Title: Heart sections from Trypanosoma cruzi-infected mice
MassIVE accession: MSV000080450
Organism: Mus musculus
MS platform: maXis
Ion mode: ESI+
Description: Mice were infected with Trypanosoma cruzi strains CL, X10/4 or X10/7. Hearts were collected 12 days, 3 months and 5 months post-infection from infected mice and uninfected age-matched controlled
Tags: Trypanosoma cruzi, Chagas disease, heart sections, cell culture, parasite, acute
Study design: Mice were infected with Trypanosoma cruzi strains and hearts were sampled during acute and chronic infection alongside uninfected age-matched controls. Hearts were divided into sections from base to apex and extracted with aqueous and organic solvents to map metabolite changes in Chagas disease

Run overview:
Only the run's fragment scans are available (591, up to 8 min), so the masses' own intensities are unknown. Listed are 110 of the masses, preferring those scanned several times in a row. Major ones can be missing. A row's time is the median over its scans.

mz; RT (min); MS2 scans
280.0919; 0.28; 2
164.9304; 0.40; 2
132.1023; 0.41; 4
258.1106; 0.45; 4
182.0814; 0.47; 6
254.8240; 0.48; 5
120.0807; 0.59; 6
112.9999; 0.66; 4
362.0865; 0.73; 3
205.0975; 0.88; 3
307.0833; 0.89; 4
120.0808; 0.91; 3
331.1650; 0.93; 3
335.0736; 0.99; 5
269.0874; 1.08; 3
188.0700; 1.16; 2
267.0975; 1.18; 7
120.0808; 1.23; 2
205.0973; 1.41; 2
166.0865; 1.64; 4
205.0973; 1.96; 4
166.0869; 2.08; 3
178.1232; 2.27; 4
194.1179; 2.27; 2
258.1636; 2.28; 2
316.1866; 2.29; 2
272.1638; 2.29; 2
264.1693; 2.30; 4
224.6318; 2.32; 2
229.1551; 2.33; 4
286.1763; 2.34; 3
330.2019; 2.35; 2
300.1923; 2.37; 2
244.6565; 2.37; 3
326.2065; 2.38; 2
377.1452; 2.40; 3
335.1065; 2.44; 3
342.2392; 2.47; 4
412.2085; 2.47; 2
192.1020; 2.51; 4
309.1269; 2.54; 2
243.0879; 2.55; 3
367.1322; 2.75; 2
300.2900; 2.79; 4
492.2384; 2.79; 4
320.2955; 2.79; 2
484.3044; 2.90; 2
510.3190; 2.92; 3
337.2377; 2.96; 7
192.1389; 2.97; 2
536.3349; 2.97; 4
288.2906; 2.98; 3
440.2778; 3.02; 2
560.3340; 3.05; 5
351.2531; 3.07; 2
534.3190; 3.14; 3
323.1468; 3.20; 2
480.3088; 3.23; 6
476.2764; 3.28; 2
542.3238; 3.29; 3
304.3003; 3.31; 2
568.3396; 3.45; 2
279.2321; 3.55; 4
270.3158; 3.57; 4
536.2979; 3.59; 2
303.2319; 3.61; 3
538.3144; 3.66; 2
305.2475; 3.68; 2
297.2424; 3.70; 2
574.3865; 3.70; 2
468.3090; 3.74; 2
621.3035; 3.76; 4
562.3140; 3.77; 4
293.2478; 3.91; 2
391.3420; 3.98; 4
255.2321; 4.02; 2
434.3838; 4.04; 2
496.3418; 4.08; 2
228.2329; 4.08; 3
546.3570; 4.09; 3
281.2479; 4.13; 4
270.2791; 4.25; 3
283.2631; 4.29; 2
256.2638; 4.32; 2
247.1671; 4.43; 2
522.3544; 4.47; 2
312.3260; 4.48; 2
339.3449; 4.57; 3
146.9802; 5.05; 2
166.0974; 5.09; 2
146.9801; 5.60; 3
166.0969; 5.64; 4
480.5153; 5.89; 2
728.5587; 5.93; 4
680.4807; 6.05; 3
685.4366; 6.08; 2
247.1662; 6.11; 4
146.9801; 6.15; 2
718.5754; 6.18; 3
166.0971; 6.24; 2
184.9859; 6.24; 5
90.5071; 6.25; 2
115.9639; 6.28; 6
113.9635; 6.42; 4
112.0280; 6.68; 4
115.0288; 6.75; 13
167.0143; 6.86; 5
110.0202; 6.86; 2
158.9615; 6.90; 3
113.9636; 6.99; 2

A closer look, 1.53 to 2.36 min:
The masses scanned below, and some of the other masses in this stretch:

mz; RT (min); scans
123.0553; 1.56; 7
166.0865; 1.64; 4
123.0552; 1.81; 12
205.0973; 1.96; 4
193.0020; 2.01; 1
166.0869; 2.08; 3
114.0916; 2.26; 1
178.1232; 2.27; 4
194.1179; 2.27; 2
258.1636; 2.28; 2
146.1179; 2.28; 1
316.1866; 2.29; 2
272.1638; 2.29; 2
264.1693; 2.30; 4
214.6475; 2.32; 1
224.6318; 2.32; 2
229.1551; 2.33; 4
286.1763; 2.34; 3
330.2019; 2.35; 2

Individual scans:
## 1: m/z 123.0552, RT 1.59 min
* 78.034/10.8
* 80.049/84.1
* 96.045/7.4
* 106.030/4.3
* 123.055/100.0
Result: [M+H]+ of C6H6N2O, probably Nicotinamide, NC(=O)c1cccnc1. Confidence 0.90. Class: Pyridines and derivatives.
Peaks: 123.055 = C6H7N2O+ precursor; 106.030 = C6H4NO+ (NH3 lost); 96.045 = C5H6NO+ (HCN lost); 80.049 = C5H6N+ (HNCO lost); 78.034 = C5H4N+ (CH3NO lost)
Possible structures for C6H6N2O [M+H]+ (probability): Nicotinamide, NC(=O)c1cccnc1 (0.90); something else (0.10)

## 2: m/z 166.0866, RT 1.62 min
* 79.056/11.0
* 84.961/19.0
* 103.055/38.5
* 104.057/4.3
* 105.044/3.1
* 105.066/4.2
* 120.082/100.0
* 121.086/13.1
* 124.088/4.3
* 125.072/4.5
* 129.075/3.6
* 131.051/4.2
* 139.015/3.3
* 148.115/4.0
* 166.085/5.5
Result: [M+H]+ of C9H11NO2, probably Phenylalanine, NC(Cc1ccccc1)C(=O)O. This scan alone may not settle the call. Confidence 0.76.
Peaks: 166.085 = C9H12NO2+ precursor; 120.082 = C8H10N+ phenylalanine immonium; 103.055 = C8H7+ (CH5NO2 lost)
Possible structures for C9H11NO2 [M+H]+ (probability): Phenylalanine, NC(Cc1ccccc1)C(=O)O (0.76); something else (0.24)

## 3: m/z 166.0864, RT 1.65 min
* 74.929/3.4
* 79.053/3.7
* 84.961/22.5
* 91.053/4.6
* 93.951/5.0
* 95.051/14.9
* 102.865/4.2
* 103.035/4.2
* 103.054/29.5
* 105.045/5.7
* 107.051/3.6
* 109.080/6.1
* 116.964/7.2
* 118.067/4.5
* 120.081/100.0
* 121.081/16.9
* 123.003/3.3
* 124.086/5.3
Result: [M+H]+ of C9H11NO2, probably Phenylalanine, NC(Cc1ccccc1)C(=O)O. This scan alone may not settle the call. Confidence 0.76.
Peaks: 120.081 = C8H10N+ phenylalanine immonium; 103.054 = C8H7+ (CH5NO2 lost); 91.053 = C7H7+ benzyl/tropylium
Possible structures for C9H11NO2 [M+H]+ (probability): Phenylalanine, NC(Cc1ccccc1)C(=O)O (0.76); something else (0.24)

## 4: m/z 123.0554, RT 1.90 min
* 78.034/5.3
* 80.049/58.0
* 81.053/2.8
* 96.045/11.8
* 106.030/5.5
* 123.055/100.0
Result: [M+H]+ of C6H6N2O, probably Nicotinamide, NC(=O)c1cccnc1. Confidence 0.90. Class: Pyridines and derivatives.
Peaks: 123.055 = C6H7N2O+ precursor; 106.030 = C6H4NO+ (NH3 lost); 96.045 = C5H6NO+ (HCN lost); 80.049 = C5H6N+ (HNCO lost); 78.034 = C5H4N+ (CH3NO lost)
Possible structures for C6H6N2O [M+H]+ (probability): Nicotinamide, NC(=O)c1cccnc1 (0.90); something else (0.10)

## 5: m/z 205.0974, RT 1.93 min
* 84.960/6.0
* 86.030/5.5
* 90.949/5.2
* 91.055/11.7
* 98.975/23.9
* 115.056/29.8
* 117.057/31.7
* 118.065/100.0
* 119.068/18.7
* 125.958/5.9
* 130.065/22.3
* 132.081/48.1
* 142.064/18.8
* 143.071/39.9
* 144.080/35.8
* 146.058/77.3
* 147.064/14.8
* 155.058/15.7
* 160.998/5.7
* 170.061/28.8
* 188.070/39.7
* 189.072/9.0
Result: [M+H]+ of C11H12N2O2, probably Tryptophan, NC(Cc1c[nH]c2ccccc12)C(=O)O. This scan alone may not settle the call. Confidence 0.75.
Peaks: 188.070 = C11H10NO2+ (NH3 lost); 170.061 = C11H8NO+ (H2O + NH3 lost); 144.080 = C10H10N+ (CH3NO2 lost); 132.081 = C9H10N+ from *Cc1c[nH]c2ccccc12; 130.065 = C9H8N+ indolylmethyl (quinolinium); 118.065 = C8H8N+ from *c1c[nH]c2ccccc12; 91.055 = C7H7+
Possible structures for C11H12N2O2 [M+H]+ (probability): Tryptophan, NC(Cc1c[nH]c2ccccc12)C(=O)O (0.75); something else (0.25)

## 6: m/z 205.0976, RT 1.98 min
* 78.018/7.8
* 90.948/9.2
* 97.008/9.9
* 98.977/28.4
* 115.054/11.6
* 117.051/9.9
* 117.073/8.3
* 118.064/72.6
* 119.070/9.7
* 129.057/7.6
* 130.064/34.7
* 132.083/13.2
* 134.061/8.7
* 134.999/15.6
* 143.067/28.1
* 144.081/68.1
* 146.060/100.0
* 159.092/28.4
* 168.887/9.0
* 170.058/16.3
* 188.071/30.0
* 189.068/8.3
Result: [M+H]+ of C11H12N2O2, probably Tryptophan, NC(Cc1c[nH]c2ccccc12)C(=O)O. Confidence 0.76. Class: Indoles and derivatives.
Peaks: 188.071 = C11H10NO2+ (NH3 lost); 159.092 = C10H11N2+ tryptophan immonium; 146.060 = C9H8NO+ (C2H5NO lost); 144.081 = C10H10N+ (CH3NO2 lost); 134.061 = C8H8NO+ (C3H5NO lost); 130.064 = C9H8N+ indolylmethyl (quinolinium); 118.064 = C8H8N+ from *c1c[nH]c2ccccc12; 115.054 = C9H7+ (C2H6N2O2 lost)
Possible structures for C11H12N2O2 [M+H]+ (probability): Tryptophan, NC(Cc1c[nH]c2ccccc12)C(=O)O (0.76); something else (0.24)

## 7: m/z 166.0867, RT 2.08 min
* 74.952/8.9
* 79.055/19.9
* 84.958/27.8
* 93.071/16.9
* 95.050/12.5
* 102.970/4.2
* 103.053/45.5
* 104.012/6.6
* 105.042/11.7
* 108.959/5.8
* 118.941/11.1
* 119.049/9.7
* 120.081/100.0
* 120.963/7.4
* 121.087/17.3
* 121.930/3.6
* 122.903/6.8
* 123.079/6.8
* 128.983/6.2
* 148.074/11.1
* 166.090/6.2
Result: [M+H]+ of C9H11NO2, probably Phenylalanine, NC(Cc1ccccc1)C(=O)O. Confidence 0.85. Class: Carboxylic acids and derivatives. This scan alone may not settle the call.
Peaks: 120.081 = C8H10N+ phenylalanine immonium; 119.049 = C8H7O+ (CH5NO lost); 95.050 = C6H7O+ (C3H5NO lost); 93.071 = C7H9+ from *Cc1ccccc1; 79.055 = C6H7+ from *c1ccccc1
Possible structures for C9H11NO2 [M+H]+ (probability): Phenylalanine, NC(Cc1ccccc1)C(=O)O (0.85); something else (0.15)

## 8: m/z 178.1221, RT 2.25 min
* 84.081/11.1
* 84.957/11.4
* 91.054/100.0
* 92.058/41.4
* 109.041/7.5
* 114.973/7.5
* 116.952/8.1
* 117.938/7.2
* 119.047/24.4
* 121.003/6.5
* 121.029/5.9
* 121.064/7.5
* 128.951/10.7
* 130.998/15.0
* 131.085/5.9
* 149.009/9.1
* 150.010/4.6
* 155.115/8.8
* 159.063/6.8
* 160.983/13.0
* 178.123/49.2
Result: C11H16NO+; most likely C11H15NO as [M+H]+. No structure assigned.

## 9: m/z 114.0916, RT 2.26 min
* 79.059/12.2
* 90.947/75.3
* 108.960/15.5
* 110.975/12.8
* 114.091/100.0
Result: Ion formula C6H12NO+; adduct and structure open. Much of the strong signal is not assigned to this ion.

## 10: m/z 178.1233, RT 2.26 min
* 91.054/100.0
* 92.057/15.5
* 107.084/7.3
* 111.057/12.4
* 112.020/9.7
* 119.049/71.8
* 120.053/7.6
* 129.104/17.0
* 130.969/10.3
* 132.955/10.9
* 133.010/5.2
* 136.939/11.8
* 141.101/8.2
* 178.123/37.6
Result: Ion formula C11H16NO+; adduct and structure open. This scan alone may not settle the call. Confidence 0.94.
Peaks: 178.123 = C11H16NO+ precursor; 119.049 = C8H7O+ (C3H9N lost); 91.054 = C7H7+ (C4H9NO lost)

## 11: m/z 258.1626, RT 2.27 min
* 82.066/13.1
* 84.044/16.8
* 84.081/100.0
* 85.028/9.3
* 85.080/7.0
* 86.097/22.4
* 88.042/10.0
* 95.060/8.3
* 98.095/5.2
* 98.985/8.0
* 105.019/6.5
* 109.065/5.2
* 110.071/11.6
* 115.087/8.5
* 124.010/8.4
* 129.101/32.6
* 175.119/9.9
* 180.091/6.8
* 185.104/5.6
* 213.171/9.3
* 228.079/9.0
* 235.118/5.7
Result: Small ions: 115.087 C5H11N2O+, 98.095 C6H12N+, 95.060 C5H7N2+, 86.097 C5H12N+, 84.081 C5H10N+, 82.066 C5H8N+. Possible markers: 86.097 (leucine or isoleucine immonium), 84.081 (lysine or pipecolate immonium). No formula scored well. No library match.

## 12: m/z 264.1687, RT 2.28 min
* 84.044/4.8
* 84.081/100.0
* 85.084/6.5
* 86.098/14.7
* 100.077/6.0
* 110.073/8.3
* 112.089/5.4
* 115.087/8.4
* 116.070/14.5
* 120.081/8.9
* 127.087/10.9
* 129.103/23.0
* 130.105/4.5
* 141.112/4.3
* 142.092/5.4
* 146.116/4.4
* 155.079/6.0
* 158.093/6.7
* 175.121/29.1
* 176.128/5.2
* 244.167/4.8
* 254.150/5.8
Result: Small ions: 116.070 C5H10NO2+, 115.087 C5H11N2O+, 86.098 C5H12N+, 84.081 C5H10N+. Possible markers: 84.081 (lysine or pipecolate immonium). No formula scored well. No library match.

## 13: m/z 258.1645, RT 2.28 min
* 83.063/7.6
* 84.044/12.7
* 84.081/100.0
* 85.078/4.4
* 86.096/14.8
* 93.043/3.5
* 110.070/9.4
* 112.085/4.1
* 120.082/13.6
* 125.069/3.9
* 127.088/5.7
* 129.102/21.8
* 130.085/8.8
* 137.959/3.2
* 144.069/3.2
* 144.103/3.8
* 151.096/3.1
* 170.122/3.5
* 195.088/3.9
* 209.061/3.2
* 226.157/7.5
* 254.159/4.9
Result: Small ions: 86.096 C5H12N+, 84.081 C5H10N+. Possible markers: 84.081 (lysine or pipecolate immonium). No formula scored well. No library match.

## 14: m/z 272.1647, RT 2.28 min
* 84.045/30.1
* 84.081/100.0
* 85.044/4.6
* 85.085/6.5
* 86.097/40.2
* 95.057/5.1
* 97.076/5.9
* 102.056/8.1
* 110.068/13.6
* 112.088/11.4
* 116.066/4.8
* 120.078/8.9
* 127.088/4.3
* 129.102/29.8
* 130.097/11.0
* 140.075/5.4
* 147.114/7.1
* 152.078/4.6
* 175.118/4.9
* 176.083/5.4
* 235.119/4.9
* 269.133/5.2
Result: C17H22NO2+; most likely C17H21NO2 as [M+H]+. No structure assigned. Confidence 0.80.
Peaks: 102.056 = C4H8NO2+; 86.097 = C5H12N+; 84.081 = C5H10N+; 84.045 = C4H6NO+

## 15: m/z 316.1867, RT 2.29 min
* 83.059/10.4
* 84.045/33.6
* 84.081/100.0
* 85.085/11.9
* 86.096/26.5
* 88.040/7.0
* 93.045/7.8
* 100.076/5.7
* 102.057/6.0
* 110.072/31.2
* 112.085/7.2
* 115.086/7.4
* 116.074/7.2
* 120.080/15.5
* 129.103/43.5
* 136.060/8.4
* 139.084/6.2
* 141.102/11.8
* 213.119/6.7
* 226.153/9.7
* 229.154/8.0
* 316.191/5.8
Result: Ion formula probably C14H26N3O5+. Confidence 0.52. Class: Carboxylic acids and derivatives.
Peaks: 229.154 = C11H21N2O3+ (C3H5NO2 lost); 226.153 = C11H20N3O2+ (C3H6O3 lost); 141.102 = C7H13N2O+; 136.060 = C4H10NO4+; 129.103 = C6H13N2O+; 120.080 = C8H10N+; 115.086 = C5H11N2O+; 110.072 = C5H8N3+; 100.076 = C5H10NO+; 93.045 = C5H5N2+; 88.040 = C3H6NO2+; 86.096 = C5H12N+; 84.081 = C5H10N+; 84.045 = C4H6NO+; 83.059 = C4H7N2+

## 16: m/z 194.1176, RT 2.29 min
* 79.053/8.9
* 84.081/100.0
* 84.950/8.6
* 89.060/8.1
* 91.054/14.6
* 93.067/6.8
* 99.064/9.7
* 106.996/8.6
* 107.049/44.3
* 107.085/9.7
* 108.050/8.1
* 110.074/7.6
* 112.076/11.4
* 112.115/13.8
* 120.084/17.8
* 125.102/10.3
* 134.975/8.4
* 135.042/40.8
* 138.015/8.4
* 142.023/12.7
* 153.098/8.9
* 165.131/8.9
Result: C11H16NO2+; most likely C11H15NO2 as [M+H]+. No structure assigned. Confidence 0.77.
Peaks: 112.076 = C6H10NO+ (C5H6O lost); 107.085 = C8H11+ (C3H5NO2 lost); 107.049 = C7H7O+ (C4H9NO lost); 91.054 = C7H7+; 84.081 = C5H10N+; 79.053 = C6H7+

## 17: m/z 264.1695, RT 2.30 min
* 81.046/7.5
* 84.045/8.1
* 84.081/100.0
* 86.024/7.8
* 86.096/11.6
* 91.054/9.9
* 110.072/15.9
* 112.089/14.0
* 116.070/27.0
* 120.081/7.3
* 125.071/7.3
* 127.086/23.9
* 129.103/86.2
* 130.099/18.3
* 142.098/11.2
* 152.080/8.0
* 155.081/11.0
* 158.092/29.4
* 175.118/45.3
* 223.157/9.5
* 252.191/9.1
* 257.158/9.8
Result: Small ions: 120.081 C8H10N+, 116.070 C5H10NO2+, 91.054 C7H7+, 86.096 C5H12N+, 86.024 C3H4NO2+, 84.081 C5H10N+, 84.045 C4H6NO+. Possible markers: 84.081 (lysine or pipecolate immonium). No formula scored well. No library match.

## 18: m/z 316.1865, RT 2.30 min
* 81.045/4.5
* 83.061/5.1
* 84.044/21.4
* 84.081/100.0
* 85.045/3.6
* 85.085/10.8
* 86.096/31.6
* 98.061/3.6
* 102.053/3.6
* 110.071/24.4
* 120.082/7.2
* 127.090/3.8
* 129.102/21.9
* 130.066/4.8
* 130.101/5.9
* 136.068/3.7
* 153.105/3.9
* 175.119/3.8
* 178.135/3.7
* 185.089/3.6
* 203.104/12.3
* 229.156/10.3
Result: C14H26N3O5+; most likely C14H25N3O5 as [M+H]+. No structure assigned. This scan alone may not settle the call. Confidence 0.82.
Peaks: 229.156 = C11H21N2O3+ (C3H5NO2 lost); 203.104 = C8H15N2O4+; 130.066 = C9H8N+; 129.102 = C6H13N2O+; 120.082 = C8H10N+; 110.071 = C5H8N3+; 86.096 = C5H12N+; 84.081 = C5H10N+; 84.044 = C4H6NO+; 83.061 = C4H7N2+; 81.045 = C4H5N2+

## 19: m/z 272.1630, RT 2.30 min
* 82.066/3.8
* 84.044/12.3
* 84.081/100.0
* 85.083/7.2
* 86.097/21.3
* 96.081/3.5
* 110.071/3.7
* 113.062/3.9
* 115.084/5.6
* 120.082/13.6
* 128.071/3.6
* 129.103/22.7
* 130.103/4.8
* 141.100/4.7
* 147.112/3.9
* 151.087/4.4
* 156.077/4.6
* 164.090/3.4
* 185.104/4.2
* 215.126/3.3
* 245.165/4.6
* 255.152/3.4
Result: C17H22NO2+; most likely C17H21NO2 as [M+H]+. No structure assigned. This scan alone may not settle the call. Confidence 0.75.
Peaks: 120.082 = C8H10N+; 86.097 = C5H12N+; 84.081 = C5H10N+; 84.044 = C4H6NO+

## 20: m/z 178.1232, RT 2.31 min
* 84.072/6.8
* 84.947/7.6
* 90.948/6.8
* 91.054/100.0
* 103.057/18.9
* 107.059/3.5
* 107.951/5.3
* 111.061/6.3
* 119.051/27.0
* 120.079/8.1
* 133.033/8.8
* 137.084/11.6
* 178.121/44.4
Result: C11H16NO+; most likely C11H15NO as [M+H]+. No structure assigned. Confidence 0.88.
Peaks: 178.121 = C11H16NO+ precursor; 120.079 = C8H10N+ (C3H6O lost); 91.054 = C7H7+ (C4H9NO lost)

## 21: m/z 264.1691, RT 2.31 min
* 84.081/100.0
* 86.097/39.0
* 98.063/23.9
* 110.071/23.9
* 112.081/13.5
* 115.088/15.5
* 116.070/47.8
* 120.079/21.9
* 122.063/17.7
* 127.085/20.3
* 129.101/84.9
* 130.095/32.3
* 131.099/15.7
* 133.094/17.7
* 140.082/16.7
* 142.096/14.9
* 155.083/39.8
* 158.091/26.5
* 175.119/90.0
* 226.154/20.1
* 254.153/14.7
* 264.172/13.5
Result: Small ions: 116.070 C5H10NO2+, 115.088 C5H11N2O+, 86.097 C5H12N+, 84.081 C5H10N+. Possible markers: 86.097 (leucine or isoleucine immonium), 84.081 (lysine or pipecolate immonium). No formula scored well. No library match.

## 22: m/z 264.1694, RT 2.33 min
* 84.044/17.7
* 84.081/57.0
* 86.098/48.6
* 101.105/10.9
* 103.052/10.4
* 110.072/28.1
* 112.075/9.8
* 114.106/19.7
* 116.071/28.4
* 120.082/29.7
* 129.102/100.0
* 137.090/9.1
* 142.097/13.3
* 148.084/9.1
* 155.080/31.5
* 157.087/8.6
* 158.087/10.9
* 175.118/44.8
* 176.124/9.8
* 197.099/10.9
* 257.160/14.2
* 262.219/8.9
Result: Small ions: 116.071 C5H10NO2+, 86.098 C5H12N+, 84.081 C5H10N+. Possible markers: 86.098 (leucine or isoleucine immonium), 84.081 (lysine or pipecolate immonium). No formula scored well. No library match.

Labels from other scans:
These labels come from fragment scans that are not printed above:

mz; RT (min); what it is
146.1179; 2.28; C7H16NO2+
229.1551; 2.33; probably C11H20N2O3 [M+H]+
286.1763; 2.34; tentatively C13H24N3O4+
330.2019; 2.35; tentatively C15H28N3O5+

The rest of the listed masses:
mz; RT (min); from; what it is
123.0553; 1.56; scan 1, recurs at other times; likely Nicotinamide, C6H6N2O [M+H]+ (perhaps background, or a peak's tail)
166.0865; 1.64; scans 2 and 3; likely Phenylalanine, C9H11NO2 [M+H]+
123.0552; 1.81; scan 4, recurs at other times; likely Nicotinamide, C6H6N2O [M+H]+ (perhaps background, or a peak's tail)
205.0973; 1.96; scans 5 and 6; likely Tryptophan, C11H12N2O2 [M+H]+
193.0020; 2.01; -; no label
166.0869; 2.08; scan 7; likely Phenylalanine, C9H11NO2 [M+H]+
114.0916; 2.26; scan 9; probably C6H12NO+ (the spectrum may be mixed)
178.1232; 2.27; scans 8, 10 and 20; probably C11H15NO [M+H]+
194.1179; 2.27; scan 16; probably C11H15NO2 [M+H]+
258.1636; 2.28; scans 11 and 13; no label
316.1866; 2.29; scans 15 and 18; probably C14H25N3O5 [M+H]+
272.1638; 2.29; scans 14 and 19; probably C17H21NO2 [M+H]+
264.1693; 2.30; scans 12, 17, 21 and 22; no label
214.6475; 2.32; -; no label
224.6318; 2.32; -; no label